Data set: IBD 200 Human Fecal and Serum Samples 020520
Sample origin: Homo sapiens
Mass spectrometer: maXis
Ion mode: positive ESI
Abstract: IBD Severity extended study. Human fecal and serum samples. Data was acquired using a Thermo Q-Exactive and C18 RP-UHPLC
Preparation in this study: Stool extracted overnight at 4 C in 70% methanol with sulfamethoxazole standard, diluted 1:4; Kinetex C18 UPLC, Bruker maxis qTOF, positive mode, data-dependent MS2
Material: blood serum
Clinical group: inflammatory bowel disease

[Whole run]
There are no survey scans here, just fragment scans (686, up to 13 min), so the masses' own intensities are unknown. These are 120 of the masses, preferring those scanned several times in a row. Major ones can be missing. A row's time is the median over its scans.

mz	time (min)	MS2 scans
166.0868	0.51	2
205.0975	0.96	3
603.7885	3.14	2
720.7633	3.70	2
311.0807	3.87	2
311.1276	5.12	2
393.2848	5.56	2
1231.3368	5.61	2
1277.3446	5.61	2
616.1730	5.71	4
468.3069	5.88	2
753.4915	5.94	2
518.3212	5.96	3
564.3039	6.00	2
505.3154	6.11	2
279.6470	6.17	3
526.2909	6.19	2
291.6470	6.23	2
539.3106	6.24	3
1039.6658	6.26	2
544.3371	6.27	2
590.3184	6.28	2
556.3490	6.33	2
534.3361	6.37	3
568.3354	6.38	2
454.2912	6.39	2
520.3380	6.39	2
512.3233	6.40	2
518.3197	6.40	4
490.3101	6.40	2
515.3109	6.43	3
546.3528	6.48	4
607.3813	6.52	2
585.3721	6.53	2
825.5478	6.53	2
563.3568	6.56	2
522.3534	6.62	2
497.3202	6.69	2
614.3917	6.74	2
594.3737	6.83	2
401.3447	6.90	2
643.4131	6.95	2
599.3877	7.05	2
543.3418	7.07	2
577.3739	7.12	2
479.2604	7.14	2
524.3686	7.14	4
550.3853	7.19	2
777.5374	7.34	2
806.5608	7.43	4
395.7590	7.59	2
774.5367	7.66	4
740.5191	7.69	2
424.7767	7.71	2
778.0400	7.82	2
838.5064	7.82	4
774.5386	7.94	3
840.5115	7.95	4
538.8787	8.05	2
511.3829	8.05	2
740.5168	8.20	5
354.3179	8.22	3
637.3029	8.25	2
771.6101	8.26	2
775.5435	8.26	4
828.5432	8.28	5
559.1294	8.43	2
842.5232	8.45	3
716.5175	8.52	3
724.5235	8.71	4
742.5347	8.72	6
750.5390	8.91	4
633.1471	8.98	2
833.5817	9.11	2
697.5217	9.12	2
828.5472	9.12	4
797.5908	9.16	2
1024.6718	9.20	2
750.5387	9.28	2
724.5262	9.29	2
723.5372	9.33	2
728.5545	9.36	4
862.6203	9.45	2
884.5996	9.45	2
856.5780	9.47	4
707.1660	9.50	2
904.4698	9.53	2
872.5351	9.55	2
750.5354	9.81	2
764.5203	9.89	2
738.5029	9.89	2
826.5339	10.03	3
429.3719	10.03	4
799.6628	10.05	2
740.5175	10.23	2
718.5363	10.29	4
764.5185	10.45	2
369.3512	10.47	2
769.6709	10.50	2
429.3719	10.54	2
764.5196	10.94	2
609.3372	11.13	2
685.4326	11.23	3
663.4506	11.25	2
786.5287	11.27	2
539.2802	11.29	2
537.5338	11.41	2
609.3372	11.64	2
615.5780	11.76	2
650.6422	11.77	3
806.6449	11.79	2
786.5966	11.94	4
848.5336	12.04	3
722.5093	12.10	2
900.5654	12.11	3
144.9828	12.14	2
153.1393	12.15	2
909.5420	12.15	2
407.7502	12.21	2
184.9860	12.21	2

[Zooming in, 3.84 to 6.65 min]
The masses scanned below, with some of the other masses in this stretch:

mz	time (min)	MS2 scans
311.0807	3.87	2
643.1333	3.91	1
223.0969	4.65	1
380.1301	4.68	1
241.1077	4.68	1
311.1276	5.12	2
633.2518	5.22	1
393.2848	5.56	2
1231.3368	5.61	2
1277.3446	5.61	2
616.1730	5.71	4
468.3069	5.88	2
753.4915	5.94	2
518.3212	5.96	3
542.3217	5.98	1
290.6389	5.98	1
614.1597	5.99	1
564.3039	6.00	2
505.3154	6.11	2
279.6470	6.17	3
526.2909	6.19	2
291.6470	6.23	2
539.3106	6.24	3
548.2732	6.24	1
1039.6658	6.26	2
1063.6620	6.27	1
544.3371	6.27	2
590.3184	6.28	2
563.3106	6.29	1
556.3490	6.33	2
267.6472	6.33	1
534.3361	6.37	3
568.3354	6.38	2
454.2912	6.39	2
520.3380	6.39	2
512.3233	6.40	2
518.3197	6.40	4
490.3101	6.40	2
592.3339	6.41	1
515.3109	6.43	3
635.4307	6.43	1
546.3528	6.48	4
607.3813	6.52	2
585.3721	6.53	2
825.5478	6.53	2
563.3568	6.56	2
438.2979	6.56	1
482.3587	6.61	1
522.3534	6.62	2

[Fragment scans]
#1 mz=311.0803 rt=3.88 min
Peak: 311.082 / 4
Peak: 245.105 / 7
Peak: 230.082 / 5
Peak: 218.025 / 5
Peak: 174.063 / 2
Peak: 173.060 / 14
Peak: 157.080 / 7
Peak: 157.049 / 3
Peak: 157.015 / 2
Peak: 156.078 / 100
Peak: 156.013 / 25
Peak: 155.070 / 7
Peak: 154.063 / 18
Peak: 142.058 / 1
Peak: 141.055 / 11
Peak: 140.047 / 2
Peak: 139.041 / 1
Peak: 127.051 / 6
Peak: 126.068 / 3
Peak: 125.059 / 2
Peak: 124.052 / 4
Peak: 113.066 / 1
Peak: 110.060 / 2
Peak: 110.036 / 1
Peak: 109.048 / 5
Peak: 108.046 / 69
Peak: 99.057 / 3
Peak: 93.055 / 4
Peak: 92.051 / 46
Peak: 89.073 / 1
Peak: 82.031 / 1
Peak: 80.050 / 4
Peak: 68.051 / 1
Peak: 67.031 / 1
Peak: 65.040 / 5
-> Putatively Sulfadimethoxine (C12H14N4O4S, [M+H]+): COc1cc(NS(=O)(=O)c2ccc(N)cc2)nc(OC)n1. Belongs to Benzenoids > Benzene and substituted derivatives.
Annotated peaks:
  311.082 precursor
  245.105 C12H13N4O2+ loss of H2O2S
  218.025 C6H8N3O4S+ (piece *S(=O)(=O)Nc1cc(OC)nc(OC)n1)
  173.060 C9H7N3O+•
  156.078 C6H10N3O2+ (piece *Nc1cc(OC)nc(OC)n1)
  156.013 C6H6NO2S+ (piece *S(=O)(=O)c1ccc(N)cc1)
  154.063 C6H8N3O2+ (piece *Nc1cc(OC)nc(OC)n1)
  141.055 C5H7N3O2+•
  140.047 C5H6N3O2+
  127.051 C5H7N2O2+
  126.068 C5H8N3O+
  124.052 C5H6N3O+
  110.060 C6H8NO+
  108.046 C6H6NO+
  99.057 C4H7N2O+
  92.051 C6H6N+ (piece *c1ccc(N)cc1)

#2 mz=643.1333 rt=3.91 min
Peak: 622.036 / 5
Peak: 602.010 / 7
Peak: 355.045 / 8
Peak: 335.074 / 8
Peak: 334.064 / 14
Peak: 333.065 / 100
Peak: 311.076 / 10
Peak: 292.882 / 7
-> Comes out with scan 1, and the two masses fit one molecule, C12H14N4O4S, as [M+H]+ there and [2M+Na]+ here. The ion is then C24H28N8NaO8S2+.

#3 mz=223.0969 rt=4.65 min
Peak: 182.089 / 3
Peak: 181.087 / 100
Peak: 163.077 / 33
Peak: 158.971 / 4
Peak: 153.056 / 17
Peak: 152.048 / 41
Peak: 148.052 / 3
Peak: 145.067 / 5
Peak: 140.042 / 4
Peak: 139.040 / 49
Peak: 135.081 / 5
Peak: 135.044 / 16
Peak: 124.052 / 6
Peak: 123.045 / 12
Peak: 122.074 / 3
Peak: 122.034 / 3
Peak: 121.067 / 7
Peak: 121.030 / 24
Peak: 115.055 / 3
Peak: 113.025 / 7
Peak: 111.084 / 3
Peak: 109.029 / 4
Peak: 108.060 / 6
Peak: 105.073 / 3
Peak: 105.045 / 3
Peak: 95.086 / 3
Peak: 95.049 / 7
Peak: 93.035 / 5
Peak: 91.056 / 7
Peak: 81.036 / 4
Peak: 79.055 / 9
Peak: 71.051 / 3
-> Ion formula C12H15O4+; adduct and structure open. (p = 1.00). Likely class: Fatty Acyls.
Annotated peaks:
  181.087 C10H13O3+ loss of C2H2O
  163.077 C10H11O2+ loss of C2H4O2
  153.056 C8H9O3+ loss of C4H6O
  152.048 C8H8O3+•
  145.067 C10H9O+ loss of C2H6O3
  139.040 C7H7O3+ loss of C5H8O
  135.081 C9H11O+ loss of C3H4O3
  123.045 C7H7O2+
  121.030 C7H5O2+
  109.029 C6H5O2+
  95.049 C6H7O+
  91.056 C7H7+
  79.055 C6H7+

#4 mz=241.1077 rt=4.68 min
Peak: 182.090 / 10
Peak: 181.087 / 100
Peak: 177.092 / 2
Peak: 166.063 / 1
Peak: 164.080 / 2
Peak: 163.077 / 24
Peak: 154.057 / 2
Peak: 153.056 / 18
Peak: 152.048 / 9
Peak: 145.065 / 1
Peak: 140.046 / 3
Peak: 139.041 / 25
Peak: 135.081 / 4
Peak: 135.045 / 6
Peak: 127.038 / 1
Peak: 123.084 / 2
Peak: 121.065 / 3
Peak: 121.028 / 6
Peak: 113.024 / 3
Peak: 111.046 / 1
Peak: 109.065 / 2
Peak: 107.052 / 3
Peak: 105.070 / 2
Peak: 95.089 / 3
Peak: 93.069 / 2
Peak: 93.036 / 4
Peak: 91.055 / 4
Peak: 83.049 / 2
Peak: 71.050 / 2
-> Tentatively CMPF, CCCc1oc(CCC(=O)O)c(C(=O)O)c1C (C12H16O5, [M+H]+). (p = 0.67). Likely class: Fatty Acyls.
Candidates for C12H16O5 [M+H]+, with the chance of each:
  0.67 CMPF, CCCc1oc(CCC(=O)O)c(C(=O)O)c1C
  0.04 3-methyl-5-carboxypropyl-2-furanpropanoic acid, Cc1cc(CCCC(=O)O)oc1CCC(=O)O
  0.29 something else
Annotated peaks:
  181.087 C10H13O3+ loss of C2H4O2
  163.077 C10H11O2+ loss of C2H6O3
  153.056 C8H9O3+ loss of C4H8O2
  139.041 C7H7O3+
  135.045 C8H7O2+
  91.055 C7H7+

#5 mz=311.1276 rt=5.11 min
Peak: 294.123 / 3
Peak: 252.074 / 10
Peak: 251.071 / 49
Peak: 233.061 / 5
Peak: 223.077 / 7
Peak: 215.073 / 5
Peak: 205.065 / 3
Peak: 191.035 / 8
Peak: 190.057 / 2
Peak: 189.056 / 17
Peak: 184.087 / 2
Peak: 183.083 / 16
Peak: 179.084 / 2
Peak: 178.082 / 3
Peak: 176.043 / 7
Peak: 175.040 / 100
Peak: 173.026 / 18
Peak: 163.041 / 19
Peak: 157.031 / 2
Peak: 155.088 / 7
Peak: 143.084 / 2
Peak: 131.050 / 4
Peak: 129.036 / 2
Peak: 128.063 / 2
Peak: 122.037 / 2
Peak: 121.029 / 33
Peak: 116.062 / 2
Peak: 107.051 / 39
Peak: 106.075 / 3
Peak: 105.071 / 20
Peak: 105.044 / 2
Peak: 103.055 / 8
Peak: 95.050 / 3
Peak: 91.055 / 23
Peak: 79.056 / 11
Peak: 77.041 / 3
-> [M+H]+ of C19H18O4, probably S,R-Warfarin alcohol, CC(O)CC(c1ccccc1)c1c(O)c2ccccc2oc1=O. (p = 0.81). Likely class: Coumarins and derivatives.
Candidates for C19H18O4 [M+H]+, with the chance of each:
  0.81 S,R-Warfarin alcohol, CC(O)CC(c1ccccc1)c1c(O)c2ccccc2oc1=O
  0.19 something else
Annotated peaks:
  251.071 C16H11O3+ (piece *C(c1ccccc1)c1c(O)c2ccccc2oc1=O)
  233.061 C16H9O2+
  223.077 C15H11O2+ loss of C4H8O2
  215.073 C13H11O3+ loss of C6H8O
  191.035 C10H7O4+
  189.056 C11H9O3+
  183.083 C13H11O+
  175.040 C10H7O3+
  163.041 C9H7O3+ (piece *c1c(O)c2ccccc2oc1=O)
  155.088 C12H11+
  121.029 C7H5O2+
  107.051 C7H7O+
  105.071 C8H9+
  103.055 C8H7+
  91.055 C7H7+ benzyl/tropylium

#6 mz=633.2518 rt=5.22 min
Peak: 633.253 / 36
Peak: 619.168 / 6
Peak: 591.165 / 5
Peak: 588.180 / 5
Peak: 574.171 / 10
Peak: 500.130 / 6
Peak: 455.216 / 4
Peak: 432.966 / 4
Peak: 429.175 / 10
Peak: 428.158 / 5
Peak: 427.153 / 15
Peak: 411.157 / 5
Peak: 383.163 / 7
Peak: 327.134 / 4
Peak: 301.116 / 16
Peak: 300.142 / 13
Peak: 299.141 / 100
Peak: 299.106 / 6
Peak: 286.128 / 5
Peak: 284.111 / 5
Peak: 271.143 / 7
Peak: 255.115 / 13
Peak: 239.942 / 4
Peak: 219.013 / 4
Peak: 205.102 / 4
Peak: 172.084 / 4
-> Best ion formula, uncertain: C33H37N4O9+. The call may need more than this one scan. (p = 0.64).
Annotated peaks:
  633.253 precursor
  429.175 C27H25O5+
  427.153 C22H23N2O7+
  411.157 C22H23N2O6+
  383.163 C21H23N2O5+
  327.134 C13H19N4O6+
  301.116 C11H17N4O6+
  299.141 C17H19N2O3+
  299.106 C16H15N2O4+
  286.128 C8H20N3O8+
  271.143 C11H19N4O4+
  255.115 C15H15N2O2+

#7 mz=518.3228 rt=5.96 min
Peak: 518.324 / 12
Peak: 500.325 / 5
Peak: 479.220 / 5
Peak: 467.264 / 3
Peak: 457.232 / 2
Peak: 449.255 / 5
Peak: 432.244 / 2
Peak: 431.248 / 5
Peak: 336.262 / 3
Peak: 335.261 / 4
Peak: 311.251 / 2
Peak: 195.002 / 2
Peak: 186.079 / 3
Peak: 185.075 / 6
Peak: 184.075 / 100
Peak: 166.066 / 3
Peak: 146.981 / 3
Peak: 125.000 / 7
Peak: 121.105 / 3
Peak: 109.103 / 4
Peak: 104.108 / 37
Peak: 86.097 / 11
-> Likely formula C26H48NO7P ([M+H]+, ion C26H49NO7P+). (p = 0.88). Likely class: Glycerophospholipids.
Annotated peaks:
  518.324 precursor
  104.108 C5H14NO+
  86.097 C5H12N+

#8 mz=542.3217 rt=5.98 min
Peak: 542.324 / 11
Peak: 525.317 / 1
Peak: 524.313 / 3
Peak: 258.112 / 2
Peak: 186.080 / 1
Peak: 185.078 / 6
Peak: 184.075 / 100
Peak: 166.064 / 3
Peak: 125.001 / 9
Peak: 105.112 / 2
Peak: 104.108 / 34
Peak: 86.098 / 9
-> [M+H]+ of LPC 20:5, C28H48NO7P (rule-based lipid annotation).
Annotated peaks:
  542.324 precursor
  125.001 C2H6O4P+
  104.108 C5H14NO+
  86.098 C5H12N+

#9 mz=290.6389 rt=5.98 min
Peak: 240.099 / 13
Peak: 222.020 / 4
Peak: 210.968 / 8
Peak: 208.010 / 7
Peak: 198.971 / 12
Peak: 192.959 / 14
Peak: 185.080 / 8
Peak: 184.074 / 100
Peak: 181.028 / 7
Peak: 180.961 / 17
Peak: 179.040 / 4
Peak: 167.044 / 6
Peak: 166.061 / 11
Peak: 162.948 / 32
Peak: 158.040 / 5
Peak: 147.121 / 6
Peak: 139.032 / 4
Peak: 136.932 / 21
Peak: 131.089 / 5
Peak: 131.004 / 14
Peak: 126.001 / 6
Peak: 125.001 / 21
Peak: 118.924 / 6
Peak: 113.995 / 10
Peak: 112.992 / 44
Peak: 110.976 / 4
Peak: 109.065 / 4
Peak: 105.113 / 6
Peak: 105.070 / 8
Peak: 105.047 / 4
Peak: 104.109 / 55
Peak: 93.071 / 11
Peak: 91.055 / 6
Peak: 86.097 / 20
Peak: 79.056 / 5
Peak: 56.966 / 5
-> By mass alone: 86.097 C5H12N+.

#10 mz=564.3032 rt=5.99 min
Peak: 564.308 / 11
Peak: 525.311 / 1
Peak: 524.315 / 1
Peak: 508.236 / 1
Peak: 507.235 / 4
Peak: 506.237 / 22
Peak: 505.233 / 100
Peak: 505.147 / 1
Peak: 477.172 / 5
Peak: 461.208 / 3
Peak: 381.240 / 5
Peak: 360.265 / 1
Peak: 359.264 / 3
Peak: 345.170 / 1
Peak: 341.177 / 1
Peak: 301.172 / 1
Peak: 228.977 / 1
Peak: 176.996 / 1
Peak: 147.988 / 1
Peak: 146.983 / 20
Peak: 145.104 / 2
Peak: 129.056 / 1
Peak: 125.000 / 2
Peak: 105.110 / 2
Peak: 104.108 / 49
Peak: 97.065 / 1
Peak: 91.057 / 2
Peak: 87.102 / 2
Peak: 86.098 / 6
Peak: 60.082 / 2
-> Elutes with scan 8, and the two masses fit one molecule, C28H48NO7P, as [M+H]+ there and [M+Na]+ here. So this ion is probably C28H48NNaO7P+.

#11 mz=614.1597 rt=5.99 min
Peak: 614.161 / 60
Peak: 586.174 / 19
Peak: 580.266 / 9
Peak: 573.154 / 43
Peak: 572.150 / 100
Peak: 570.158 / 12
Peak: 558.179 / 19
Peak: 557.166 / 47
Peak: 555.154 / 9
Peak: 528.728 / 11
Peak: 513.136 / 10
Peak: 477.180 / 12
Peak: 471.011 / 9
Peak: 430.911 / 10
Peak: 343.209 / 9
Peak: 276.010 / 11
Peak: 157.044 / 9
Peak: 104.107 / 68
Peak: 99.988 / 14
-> Losses from the precursor: CO to 586.174. By mass alone: 104.107 C5H14NO+. Often a marker: 104.107 (choline); isomers are possible.

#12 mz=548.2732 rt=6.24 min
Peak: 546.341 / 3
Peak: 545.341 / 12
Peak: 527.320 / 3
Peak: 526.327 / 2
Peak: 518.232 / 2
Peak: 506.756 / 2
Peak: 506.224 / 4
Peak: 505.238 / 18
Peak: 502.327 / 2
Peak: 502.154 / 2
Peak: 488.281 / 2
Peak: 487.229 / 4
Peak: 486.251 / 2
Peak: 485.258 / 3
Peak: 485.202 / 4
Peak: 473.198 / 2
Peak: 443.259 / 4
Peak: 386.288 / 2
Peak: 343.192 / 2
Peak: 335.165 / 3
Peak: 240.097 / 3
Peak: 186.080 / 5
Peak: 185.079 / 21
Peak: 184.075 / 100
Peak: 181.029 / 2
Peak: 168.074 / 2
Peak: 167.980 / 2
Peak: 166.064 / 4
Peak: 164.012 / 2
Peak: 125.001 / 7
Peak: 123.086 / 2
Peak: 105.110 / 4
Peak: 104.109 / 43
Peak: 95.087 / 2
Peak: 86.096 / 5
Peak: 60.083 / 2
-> Best ion formula, uncertain: C27H44NNaO7P+. (p = 0.80). Likely class: Glycerophospholipids. A better scan would help confirm this.
Annotated peaks:
  505.238 C25H39NaO7P+ loss of C2H5N
  104.109 C5H14NO+
  86.096 C5H12N+

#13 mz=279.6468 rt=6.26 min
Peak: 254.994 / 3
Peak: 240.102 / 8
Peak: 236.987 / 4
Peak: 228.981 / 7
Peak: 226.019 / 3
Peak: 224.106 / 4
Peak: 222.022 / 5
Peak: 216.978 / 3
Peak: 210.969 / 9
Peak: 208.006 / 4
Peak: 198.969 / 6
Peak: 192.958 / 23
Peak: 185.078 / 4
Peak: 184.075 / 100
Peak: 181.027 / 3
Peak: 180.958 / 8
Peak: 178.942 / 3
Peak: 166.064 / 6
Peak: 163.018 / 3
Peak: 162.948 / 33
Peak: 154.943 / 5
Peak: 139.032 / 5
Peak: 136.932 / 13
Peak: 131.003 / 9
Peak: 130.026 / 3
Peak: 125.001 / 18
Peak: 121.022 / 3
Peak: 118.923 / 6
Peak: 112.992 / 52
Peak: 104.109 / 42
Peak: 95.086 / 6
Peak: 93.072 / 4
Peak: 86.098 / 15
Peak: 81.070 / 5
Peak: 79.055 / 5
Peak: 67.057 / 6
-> No confident match or formula.

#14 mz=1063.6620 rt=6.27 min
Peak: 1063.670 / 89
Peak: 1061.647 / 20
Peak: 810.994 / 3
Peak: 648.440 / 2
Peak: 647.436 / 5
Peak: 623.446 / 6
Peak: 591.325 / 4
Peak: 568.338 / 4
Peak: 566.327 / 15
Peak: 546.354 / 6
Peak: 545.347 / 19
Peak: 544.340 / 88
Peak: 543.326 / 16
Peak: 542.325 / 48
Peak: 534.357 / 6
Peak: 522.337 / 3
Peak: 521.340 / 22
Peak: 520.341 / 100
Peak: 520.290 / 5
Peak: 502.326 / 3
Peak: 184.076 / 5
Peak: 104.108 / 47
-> Best ion formula, uncertain: C52H100N2NaO14P2+. The selected precursor is its M+2 isotope peak.

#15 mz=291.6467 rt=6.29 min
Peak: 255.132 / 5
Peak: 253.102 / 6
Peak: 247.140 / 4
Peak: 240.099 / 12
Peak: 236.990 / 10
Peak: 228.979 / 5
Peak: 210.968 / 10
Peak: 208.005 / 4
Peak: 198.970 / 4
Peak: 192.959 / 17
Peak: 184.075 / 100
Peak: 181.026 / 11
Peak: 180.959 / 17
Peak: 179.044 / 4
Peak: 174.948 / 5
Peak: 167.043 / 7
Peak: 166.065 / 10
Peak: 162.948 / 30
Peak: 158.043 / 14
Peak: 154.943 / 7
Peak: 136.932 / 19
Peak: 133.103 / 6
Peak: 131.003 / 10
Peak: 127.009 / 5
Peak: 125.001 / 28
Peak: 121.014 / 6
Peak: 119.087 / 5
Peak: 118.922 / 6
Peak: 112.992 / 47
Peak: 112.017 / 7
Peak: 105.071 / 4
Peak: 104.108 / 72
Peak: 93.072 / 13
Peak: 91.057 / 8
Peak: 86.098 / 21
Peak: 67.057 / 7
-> By mass alone: 86.098 C5H12N+.

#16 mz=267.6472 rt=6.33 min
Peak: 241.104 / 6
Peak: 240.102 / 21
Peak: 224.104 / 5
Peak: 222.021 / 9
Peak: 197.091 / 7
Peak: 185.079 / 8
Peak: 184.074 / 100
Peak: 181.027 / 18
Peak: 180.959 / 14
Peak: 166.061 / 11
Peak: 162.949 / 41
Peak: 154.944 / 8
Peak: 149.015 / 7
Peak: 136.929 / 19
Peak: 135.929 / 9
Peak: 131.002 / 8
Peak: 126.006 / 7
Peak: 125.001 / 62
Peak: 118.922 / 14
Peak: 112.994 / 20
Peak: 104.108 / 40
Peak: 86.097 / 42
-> No annotation.

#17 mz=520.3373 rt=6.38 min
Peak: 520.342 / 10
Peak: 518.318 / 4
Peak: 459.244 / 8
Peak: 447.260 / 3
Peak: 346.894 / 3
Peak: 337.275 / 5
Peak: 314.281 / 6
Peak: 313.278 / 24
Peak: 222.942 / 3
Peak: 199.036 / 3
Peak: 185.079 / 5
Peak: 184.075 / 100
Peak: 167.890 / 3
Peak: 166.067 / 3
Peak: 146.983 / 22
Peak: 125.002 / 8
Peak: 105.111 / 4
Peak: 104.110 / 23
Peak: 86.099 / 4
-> Best ion formula, uncertain: C26H51NO7P+. The call may need more than this one scan. (p = 0.64).
Annotated peaks:
  520.342 precursor
  337.275 C21H37O3+
  313.278 C19H37O3+
  125.002 C2H6O4P+

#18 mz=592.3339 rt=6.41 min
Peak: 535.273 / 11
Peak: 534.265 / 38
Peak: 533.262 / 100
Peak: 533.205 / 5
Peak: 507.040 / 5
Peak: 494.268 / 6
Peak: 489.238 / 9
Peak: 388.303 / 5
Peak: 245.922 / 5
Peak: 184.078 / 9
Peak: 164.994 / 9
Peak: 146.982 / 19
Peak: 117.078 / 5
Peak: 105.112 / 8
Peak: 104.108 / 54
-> Ion formula C30H52NNaO7P+; adduct and structure open. (p = 0.99). Likely class: Glycerophospholipids.
Annotated peaks:
  535.273 C26H43NNaO7P+•
  164.994 C2H7NaO5P+
  146.982 C2H5NaO4P+
  104.108 C5H14NO+

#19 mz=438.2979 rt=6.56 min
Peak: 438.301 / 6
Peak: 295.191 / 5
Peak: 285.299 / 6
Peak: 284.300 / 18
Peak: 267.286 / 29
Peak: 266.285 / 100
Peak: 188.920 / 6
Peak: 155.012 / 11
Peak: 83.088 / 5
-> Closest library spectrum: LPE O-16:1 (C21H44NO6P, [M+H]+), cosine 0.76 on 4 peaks; too weak to name it.

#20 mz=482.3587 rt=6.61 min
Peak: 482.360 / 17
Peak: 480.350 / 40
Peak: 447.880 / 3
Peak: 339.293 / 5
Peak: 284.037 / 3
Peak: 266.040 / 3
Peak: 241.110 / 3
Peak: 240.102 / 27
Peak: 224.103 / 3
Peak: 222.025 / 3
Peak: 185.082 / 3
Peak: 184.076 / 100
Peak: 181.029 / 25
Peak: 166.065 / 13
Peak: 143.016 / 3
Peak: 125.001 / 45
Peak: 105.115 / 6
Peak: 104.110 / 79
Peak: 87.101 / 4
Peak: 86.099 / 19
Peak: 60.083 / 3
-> Probably LPC O-16:0, C24H52NO6P, as [M+H]+. (p = 0.74).
Annotated peaks:
  482.360 precursor
  339.293 C21H39O3+
  240.102 C8H19NO5P+
  181.029 C5H10O5P+
  166.065 C5H13NO3P+
  125.001 C2H6O4P+

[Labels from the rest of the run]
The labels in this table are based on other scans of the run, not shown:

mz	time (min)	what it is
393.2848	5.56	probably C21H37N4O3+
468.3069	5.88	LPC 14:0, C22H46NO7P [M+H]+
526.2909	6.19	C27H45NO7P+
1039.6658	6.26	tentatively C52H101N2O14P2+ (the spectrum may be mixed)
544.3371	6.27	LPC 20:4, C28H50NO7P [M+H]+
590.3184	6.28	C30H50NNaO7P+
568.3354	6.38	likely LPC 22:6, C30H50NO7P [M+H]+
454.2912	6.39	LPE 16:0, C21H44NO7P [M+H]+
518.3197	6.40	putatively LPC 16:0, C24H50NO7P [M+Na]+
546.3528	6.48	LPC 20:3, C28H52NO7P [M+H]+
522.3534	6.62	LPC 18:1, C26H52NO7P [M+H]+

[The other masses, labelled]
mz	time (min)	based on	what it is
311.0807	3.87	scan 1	putatively Sulfadimethoxine, C12H14N4O4S [M+H]+, often an added standard
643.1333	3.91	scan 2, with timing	probably [2M+Na]+ of the molecule that gives 311.0807 (putatively Sulfadimethoxine), often an added standard
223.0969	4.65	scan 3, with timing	probably [M+H-H2O]+ of the molecule that gives 241.1077 (tentatively CMPF)
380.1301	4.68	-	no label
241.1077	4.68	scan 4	tentatively CMPF, C12H16O5 [M+H]+
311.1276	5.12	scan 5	likely S,R-Warfarin alcohol, C19H18O4 [M+H]+
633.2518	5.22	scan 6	tentatively C33H37N4O9+
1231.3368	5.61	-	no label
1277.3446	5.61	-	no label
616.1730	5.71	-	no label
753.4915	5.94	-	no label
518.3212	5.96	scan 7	probably C26H48NO7P [M+H]+
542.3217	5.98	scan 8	LPC 20:5, C28H48NO7P [M+H]+
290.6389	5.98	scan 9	no label
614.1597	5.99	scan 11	no label
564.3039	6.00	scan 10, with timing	probably [M+Na]+ of the molecule that gives 542.3217 (LPC 20:5)
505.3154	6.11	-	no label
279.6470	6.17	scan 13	no label
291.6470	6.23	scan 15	no label
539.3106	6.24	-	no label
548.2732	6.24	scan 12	tentatively C27H44NNaO7P+
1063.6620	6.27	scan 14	perhaps an isotope peak of C52H100N2NaO14P2+
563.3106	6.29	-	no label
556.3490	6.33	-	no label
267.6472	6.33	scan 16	no label
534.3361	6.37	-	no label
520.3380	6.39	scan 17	tentatively C26H51NO7P+
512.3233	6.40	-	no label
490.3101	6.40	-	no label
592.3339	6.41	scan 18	C30H52NNaO7P+
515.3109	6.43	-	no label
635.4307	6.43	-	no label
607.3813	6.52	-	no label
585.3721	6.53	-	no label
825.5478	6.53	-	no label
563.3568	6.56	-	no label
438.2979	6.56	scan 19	no label
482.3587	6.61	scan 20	likely LPC O-16:0, C24H52NO6P [M+H]+

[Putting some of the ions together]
- At 3.87 min, 2 masses probably come from one molecule, putatively Sulfadimethoxine (C12H14N4O4S), often an added standard: 311.0807 [M+H]+ and 643.1333 [2M+Na]+.
- At 4.68 min, 2 masses probably come from one molecule, tentatively CMPF (C12H16O5): 241.1077 [M+H]+ and 223.0969 [M+H-H2O]+.
- At 5.98 min, 2 masses probably come from one molecule, LPC 20:5 (C28H48NO7P): 542.3217 [M+H]+ and 564.3039 [M+Na]+.